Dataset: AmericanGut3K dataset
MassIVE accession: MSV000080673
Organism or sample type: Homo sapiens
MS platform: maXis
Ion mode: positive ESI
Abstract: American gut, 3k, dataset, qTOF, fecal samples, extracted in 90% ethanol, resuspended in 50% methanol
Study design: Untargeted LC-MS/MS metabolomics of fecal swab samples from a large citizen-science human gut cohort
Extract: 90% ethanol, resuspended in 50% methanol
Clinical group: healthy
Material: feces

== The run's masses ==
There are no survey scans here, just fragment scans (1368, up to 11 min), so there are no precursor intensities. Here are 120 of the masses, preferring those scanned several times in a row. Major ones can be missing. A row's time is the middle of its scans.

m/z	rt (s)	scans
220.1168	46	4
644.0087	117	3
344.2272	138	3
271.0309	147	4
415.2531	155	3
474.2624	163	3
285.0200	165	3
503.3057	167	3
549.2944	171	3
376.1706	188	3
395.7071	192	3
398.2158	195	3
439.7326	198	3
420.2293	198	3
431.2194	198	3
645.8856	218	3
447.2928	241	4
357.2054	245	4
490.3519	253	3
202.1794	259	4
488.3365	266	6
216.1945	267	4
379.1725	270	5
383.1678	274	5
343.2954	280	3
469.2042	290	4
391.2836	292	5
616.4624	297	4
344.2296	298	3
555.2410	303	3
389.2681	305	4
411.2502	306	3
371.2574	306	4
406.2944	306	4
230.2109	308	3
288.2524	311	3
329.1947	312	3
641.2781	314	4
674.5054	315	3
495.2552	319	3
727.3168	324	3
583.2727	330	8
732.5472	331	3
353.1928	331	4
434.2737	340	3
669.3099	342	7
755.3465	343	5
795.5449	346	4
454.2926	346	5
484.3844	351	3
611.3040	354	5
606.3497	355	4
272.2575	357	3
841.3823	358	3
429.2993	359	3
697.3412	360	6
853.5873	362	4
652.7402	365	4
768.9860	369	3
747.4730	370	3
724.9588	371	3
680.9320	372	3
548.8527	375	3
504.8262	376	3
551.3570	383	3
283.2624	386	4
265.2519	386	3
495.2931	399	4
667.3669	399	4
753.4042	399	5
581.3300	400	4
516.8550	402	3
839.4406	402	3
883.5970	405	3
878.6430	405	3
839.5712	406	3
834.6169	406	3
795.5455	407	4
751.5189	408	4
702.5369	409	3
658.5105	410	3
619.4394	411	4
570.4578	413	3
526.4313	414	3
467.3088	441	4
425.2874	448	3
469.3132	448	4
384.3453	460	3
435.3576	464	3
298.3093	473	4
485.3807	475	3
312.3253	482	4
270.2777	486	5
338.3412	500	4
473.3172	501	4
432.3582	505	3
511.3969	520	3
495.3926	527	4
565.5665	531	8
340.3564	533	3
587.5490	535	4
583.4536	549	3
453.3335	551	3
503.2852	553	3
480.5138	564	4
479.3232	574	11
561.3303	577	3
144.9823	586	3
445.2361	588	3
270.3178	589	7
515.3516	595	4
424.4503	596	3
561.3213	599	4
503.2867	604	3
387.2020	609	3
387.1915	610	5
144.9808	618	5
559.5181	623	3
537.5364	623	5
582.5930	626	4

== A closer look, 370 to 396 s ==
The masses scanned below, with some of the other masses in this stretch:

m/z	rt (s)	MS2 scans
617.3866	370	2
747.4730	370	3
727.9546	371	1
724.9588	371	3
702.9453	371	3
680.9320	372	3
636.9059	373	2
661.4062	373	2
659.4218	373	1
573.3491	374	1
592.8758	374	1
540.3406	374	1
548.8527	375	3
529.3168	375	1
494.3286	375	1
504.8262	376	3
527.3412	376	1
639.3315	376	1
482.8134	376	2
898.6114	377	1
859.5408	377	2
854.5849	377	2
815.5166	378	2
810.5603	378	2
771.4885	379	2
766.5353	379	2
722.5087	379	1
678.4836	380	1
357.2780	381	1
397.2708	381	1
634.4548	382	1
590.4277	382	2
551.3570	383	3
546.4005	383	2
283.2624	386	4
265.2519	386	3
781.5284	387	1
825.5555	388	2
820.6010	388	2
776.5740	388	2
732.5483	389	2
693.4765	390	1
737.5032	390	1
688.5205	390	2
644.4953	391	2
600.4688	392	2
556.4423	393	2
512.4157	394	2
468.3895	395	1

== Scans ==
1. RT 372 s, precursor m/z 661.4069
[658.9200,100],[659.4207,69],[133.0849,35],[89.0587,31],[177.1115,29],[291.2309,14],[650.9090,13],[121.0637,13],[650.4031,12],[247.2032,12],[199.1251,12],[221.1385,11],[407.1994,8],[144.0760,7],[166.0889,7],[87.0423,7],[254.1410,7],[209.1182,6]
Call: Small ions: 144.0760 C5H10N3O2+, 89.0587 C4H9O2+. Often a marker: 89.0587 (polyethylene glycol unit); isomers are possible.

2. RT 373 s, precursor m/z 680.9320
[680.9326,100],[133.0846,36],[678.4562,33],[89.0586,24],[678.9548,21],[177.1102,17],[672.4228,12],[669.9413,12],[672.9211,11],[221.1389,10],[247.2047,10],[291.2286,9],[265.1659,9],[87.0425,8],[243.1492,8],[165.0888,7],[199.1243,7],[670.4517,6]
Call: Small ions: 89.0586 C4H9O2+. Often a marker: 89.0586 (polyethylene glycol unit); isomers are possible.

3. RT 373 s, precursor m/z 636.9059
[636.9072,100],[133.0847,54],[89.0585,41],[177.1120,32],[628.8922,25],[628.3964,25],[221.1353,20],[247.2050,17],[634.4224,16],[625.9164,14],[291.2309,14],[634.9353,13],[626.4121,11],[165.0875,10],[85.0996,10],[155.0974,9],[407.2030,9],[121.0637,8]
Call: Small ions: 89.0585 C4H9O2+. Often a marker: 89.0585 (polyethylene glycol unit); isomers are possible.

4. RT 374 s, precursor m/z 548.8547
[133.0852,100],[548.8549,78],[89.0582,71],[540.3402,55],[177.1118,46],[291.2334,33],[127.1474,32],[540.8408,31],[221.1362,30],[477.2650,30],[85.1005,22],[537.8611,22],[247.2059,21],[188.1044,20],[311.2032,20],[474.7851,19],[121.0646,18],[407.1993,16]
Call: Small ions: 127.1474 C9H19+, 85.1005 C6H13+.

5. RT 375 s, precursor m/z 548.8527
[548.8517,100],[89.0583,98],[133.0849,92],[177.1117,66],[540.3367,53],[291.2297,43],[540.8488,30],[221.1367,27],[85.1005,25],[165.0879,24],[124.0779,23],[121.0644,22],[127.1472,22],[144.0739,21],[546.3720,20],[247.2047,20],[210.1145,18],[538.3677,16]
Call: Small ions: 127.1472 C9H19+, 85.1005 C6H13+.

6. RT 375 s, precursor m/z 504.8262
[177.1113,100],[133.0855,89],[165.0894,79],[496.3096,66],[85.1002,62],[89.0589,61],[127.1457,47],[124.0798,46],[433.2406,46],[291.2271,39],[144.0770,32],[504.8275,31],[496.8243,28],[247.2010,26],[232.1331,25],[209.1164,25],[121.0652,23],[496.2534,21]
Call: Small ions: 121.0652 C8H9O+, 89.0589 C4H9O2+, 85.1002 C6H13+. Often a marker: 89.0589 (polyethylene glycol unit); isomers are possible.

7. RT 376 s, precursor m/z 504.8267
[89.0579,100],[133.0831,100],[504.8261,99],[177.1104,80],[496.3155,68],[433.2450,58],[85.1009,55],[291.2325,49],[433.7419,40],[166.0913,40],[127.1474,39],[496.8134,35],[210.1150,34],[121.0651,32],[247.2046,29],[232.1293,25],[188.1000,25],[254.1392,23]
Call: Small ions: 127.1474 C9H19+, 121.0651 C8H9O+, 85.1009 C6H13+.

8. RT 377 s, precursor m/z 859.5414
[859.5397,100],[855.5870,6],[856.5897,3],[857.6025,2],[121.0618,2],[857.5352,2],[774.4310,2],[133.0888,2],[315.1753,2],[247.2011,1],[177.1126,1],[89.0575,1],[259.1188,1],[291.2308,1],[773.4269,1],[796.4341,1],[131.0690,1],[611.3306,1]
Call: Ion formula probably C43H80NaO15+. A better scan would help confirm this.

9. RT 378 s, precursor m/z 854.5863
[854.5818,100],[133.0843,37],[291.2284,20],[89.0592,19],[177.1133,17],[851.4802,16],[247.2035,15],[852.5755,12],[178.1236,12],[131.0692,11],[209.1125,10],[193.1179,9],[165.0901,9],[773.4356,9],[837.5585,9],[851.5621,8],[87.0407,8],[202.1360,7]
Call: Ion formula probably C43H84NO15+. A better scan would help confirm this.

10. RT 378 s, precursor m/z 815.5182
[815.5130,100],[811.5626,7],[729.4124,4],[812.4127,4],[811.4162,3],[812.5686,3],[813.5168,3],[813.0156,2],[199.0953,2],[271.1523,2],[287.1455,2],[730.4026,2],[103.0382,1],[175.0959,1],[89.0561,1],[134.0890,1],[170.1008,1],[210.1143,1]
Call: Ion formula probably C41H76NaO14+. Another ion of the same compound would help confirm this.

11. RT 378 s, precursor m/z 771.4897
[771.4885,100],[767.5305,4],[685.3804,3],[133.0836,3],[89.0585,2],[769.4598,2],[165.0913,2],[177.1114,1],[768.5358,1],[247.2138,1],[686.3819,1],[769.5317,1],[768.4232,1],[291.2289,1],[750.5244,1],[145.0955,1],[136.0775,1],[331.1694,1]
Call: Ion formula probably C39H72NaO13+. A better scan would help confirm this.

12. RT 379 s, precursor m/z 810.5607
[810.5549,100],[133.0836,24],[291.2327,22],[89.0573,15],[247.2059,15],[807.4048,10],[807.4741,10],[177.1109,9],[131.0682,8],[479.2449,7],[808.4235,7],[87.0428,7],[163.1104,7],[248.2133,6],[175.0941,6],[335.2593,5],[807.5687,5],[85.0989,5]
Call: Ion formula probably C41H80NO14+. A better scan would help confirm this.

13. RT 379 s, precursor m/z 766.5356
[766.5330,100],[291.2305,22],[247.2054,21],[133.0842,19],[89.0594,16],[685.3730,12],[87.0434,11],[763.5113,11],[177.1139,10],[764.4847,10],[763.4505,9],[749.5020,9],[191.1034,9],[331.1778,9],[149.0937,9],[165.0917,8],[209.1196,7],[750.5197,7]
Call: Ion formula probably C39H76NO13+. A better scan would help confirm this.

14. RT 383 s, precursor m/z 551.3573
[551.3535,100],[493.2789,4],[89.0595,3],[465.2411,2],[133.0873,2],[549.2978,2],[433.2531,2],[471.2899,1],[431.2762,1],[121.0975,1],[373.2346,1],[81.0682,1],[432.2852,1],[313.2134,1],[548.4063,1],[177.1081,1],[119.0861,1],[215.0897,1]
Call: Ion formula probably C29H52NaO8+. Another ion of the same compound would help confirm this. Confidence 0.59.
Peak formulas, by exact mass:
551.3535 precursor
493.2789 C25H42NaO8+ (C4H10 lost)
471.2899 C23H44NaO8+ (C6H8 lost)
433.2531 C23H38NaO6+
373.2346 C21H34NaO4+
313.2134 C19H30NaO2+
119.0861 C9H11+

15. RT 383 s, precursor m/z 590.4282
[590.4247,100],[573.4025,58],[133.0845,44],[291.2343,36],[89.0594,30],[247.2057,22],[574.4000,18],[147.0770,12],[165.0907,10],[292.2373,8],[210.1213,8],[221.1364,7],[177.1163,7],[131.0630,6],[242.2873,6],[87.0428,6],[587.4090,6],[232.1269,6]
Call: Ion formula C31H60NO9+; adduct and structure open. A better scan would help confirm this.

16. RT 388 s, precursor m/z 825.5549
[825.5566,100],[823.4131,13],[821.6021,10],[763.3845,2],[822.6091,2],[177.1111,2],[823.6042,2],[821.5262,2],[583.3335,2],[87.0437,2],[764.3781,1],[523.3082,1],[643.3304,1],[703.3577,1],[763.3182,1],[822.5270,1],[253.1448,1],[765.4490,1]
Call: Ion formula probably C40H82NaO15+. Another ion of the same compound would help confirm this.

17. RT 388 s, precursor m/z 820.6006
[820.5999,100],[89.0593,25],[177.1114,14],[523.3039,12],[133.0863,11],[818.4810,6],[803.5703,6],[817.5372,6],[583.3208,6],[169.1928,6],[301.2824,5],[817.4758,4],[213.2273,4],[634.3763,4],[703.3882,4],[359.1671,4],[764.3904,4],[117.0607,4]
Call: Ion formula probably C40H86NO15+.

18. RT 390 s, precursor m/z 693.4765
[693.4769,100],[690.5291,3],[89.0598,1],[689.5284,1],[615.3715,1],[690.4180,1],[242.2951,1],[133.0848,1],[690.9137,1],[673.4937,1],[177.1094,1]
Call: Ion formula probably C36H69O12+. A better scan would help confirm this.

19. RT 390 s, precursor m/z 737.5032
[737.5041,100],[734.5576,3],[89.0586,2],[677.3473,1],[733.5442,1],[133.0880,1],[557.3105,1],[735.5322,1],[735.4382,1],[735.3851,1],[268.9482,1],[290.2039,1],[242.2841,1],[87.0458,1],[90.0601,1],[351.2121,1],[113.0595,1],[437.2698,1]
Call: Ion formula probably C36H74NaO13+. Another ion of the same compound would help confirm this.

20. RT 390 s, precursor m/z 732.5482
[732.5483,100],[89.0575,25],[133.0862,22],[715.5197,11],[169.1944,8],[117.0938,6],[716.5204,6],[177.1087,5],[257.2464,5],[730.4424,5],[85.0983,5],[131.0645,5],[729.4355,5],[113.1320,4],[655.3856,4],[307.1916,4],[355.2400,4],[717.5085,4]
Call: C36H78NO13+; most likely C36H74O13 as [M+NH4]+. No structure assigned.

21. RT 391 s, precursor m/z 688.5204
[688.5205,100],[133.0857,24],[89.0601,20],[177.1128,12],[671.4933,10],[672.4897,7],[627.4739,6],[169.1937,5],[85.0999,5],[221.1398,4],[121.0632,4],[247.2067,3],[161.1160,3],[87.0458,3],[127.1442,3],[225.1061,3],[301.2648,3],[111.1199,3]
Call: Ion formula probably C34H74NO12+. Confidence 0.75. Likely class: Organooxygen compounds.
Peak formulas, by exact mass:
688.5205 precursor
672.4897 C33H70NO12+ (CH4 lost)
671.4933 C34H71O12+ (NH3 lost)
247.2067 C17H27O+
221.1398 C13H19NO2+•
169.1937 C12H25+
161.1160 C8H17O3+
133.0857 C6H13O3+
89.0601 C4H9O2+

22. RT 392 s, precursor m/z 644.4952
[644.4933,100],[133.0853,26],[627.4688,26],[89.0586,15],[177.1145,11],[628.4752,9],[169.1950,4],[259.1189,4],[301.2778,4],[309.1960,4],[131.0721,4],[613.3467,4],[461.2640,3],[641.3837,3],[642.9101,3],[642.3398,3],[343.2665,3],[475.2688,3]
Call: Ion formula probably C32H70NO11+. Confidence 0.75.
Peak formulas, by exact mass:
644.4933 precursor
627.4688 C32H67O11+ (NH3 lost)
169.1950 C12H25+
133.0853 C6H13O3+
89.0586 C4H9O2+

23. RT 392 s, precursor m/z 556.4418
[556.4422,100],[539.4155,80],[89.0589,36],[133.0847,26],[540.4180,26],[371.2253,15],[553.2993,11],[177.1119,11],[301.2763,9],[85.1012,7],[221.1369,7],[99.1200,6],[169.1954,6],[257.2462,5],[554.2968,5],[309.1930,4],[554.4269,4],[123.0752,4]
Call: [M+NH4]+ of C28H58O9; a weak lead is Octaethylene glycol monododecyl ether, CCCCCCCCCCCCOCCOCCOCCOCCOCCOCCOCCOCCO or something close to it. Confidence 0.61.
Peak formulas, by exact mass:
556.4422 precursor
539.4155 C28H59O9+ (NH3 lost)
371.2253 C16H35O9+
301.2763 C21H35N+•
257.2462 C16H33O2+
221.1369 C10H21O5+
169.1954 C12H25+
133.0847 C6H13O3+
89.0589 C4H9O2+
85.1012 C6H13+

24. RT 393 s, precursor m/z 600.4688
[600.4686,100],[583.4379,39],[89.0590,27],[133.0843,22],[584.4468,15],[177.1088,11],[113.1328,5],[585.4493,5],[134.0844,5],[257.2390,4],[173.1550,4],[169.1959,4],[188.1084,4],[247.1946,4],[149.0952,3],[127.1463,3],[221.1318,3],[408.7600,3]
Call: [M+NH4]+ of C30H62O10; a weak lead is Polidocanol, CCCCCCCCCCCCOCCOCCOCCOCCOCCOCCOCCOCCOCCO or something close to it. A better scan would help confirm this. Confidence 0.54.
Peak formulas, by exact mass:
600.4686 precursor
583.4379 C30H63O10+ (NH3 lost)
221.1318 C17H17+
149.0952 C10H13O+
113.1328 C8H17+
89.0590 C4H9O2+

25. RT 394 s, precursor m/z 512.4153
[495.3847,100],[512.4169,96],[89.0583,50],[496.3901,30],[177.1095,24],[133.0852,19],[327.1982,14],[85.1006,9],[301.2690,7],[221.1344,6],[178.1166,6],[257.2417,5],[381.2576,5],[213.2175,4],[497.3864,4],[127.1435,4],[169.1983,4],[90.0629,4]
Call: Ion formula probably C26H58NO8+. A better scan would help confirm this.

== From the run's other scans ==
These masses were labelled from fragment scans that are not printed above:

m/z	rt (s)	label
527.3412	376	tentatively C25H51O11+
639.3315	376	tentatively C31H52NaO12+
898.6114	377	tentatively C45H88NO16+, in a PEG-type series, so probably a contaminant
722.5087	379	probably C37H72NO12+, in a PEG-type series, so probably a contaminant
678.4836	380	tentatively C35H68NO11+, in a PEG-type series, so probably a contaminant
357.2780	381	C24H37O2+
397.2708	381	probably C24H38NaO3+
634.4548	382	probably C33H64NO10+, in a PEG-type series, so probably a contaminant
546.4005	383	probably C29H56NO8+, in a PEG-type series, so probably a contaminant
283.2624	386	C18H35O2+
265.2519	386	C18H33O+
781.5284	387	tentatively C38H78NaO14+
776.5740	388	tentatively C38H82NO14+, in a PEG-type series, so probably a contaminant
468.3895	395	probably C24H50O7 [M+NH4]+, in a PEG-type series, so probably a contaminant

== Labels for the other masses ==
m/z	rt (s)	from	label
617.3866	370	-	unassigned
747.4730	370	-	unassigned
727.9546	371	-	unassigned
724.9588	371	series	likely a PEG-type polymer or detergent, in a series 44.026 Da apart in neutral mass
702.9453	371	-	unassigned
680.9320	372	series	likely a PEG-type polymer or detergent, in a series 44.026 Da apart in neutral mass
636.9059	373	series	likely a PEG-type polymer or detergent, in a series 44.026 Da apart in neutral mass
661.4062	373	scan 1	unassigned
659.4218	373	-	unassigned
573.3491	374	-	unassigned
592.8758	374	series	likely a PEG-type polymer or detergent, in a series 44.026 Da apart in neutral mass
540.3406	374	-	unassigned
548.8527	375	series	likely a PEG-type polymer or detergent, in a series 44.026 Da apart in neutral mass
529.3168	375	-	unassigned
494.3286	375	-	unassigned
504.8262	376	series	likely a PEG-type polymer or detergent, in a series 44.026 Da apart in neutral mass
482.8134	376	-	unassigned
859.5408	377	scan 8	tentatively C43H80NaO15+
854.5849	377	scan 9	tentatively C43H84NO15+, in a PEG-type series, so probably a contaminant
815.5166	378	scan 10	tentatively C41H76NaO14+
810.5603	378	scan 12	tentatively C41H80NO14+, in a PEG-type series, so probably a contaminant
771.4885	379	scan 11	tentatively C39H72NaO13+
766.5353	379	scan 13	tentatively C39H76NO13+, in a PEG-type series, so probably a contaminant
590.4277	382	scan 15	probably C31H60NO9+, in a PEG-type series, so probably a contaminant
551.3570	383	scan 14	tentatively C29H52NaO8+
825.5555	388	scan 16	tentatively C40H82NaO15+
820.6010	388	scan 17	tentatively C40H86NO15+, in a PEG-type series, so probably a contaminant
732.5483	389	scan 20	probably C36H74O13 [M+NH4]+, in a PEG-type series, so probably a contaminant
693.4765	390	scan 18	tentatively C36H69O12+
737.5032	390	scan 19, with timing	probably [M+Na]+ of the molecule that gives 732.5483 (C36H74O13), in a PEG-type series, so probably a contaminant
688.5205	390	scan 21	tentatively C34H74NO12+, in a PEG-type series, so probably a contaminant
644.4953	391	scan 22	tentatively C32H70NO11+, in a PEG-type series, so probably a contaminant
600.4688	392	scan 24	tentatively Polidocanol or an isomer, C30H62O10 [M+NH4]+, usually a lab contaminant
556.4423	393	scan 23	tentatively Octaethylene glycol monododecyl ether or an isomer, C28H58O9 [M+NH4]+, usually a lab contaminant
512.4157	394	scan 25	tentatively C26H58NO8+, in a PEG-type series, so probably a contaminant

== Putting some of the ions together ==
- At 389 s, 2 masses probably come from one molecule, C36H74O13, in a PEG-type series, so probably a contaminant: 732.5483 [M+NH4]+ and 737.5032 [M+Na]+.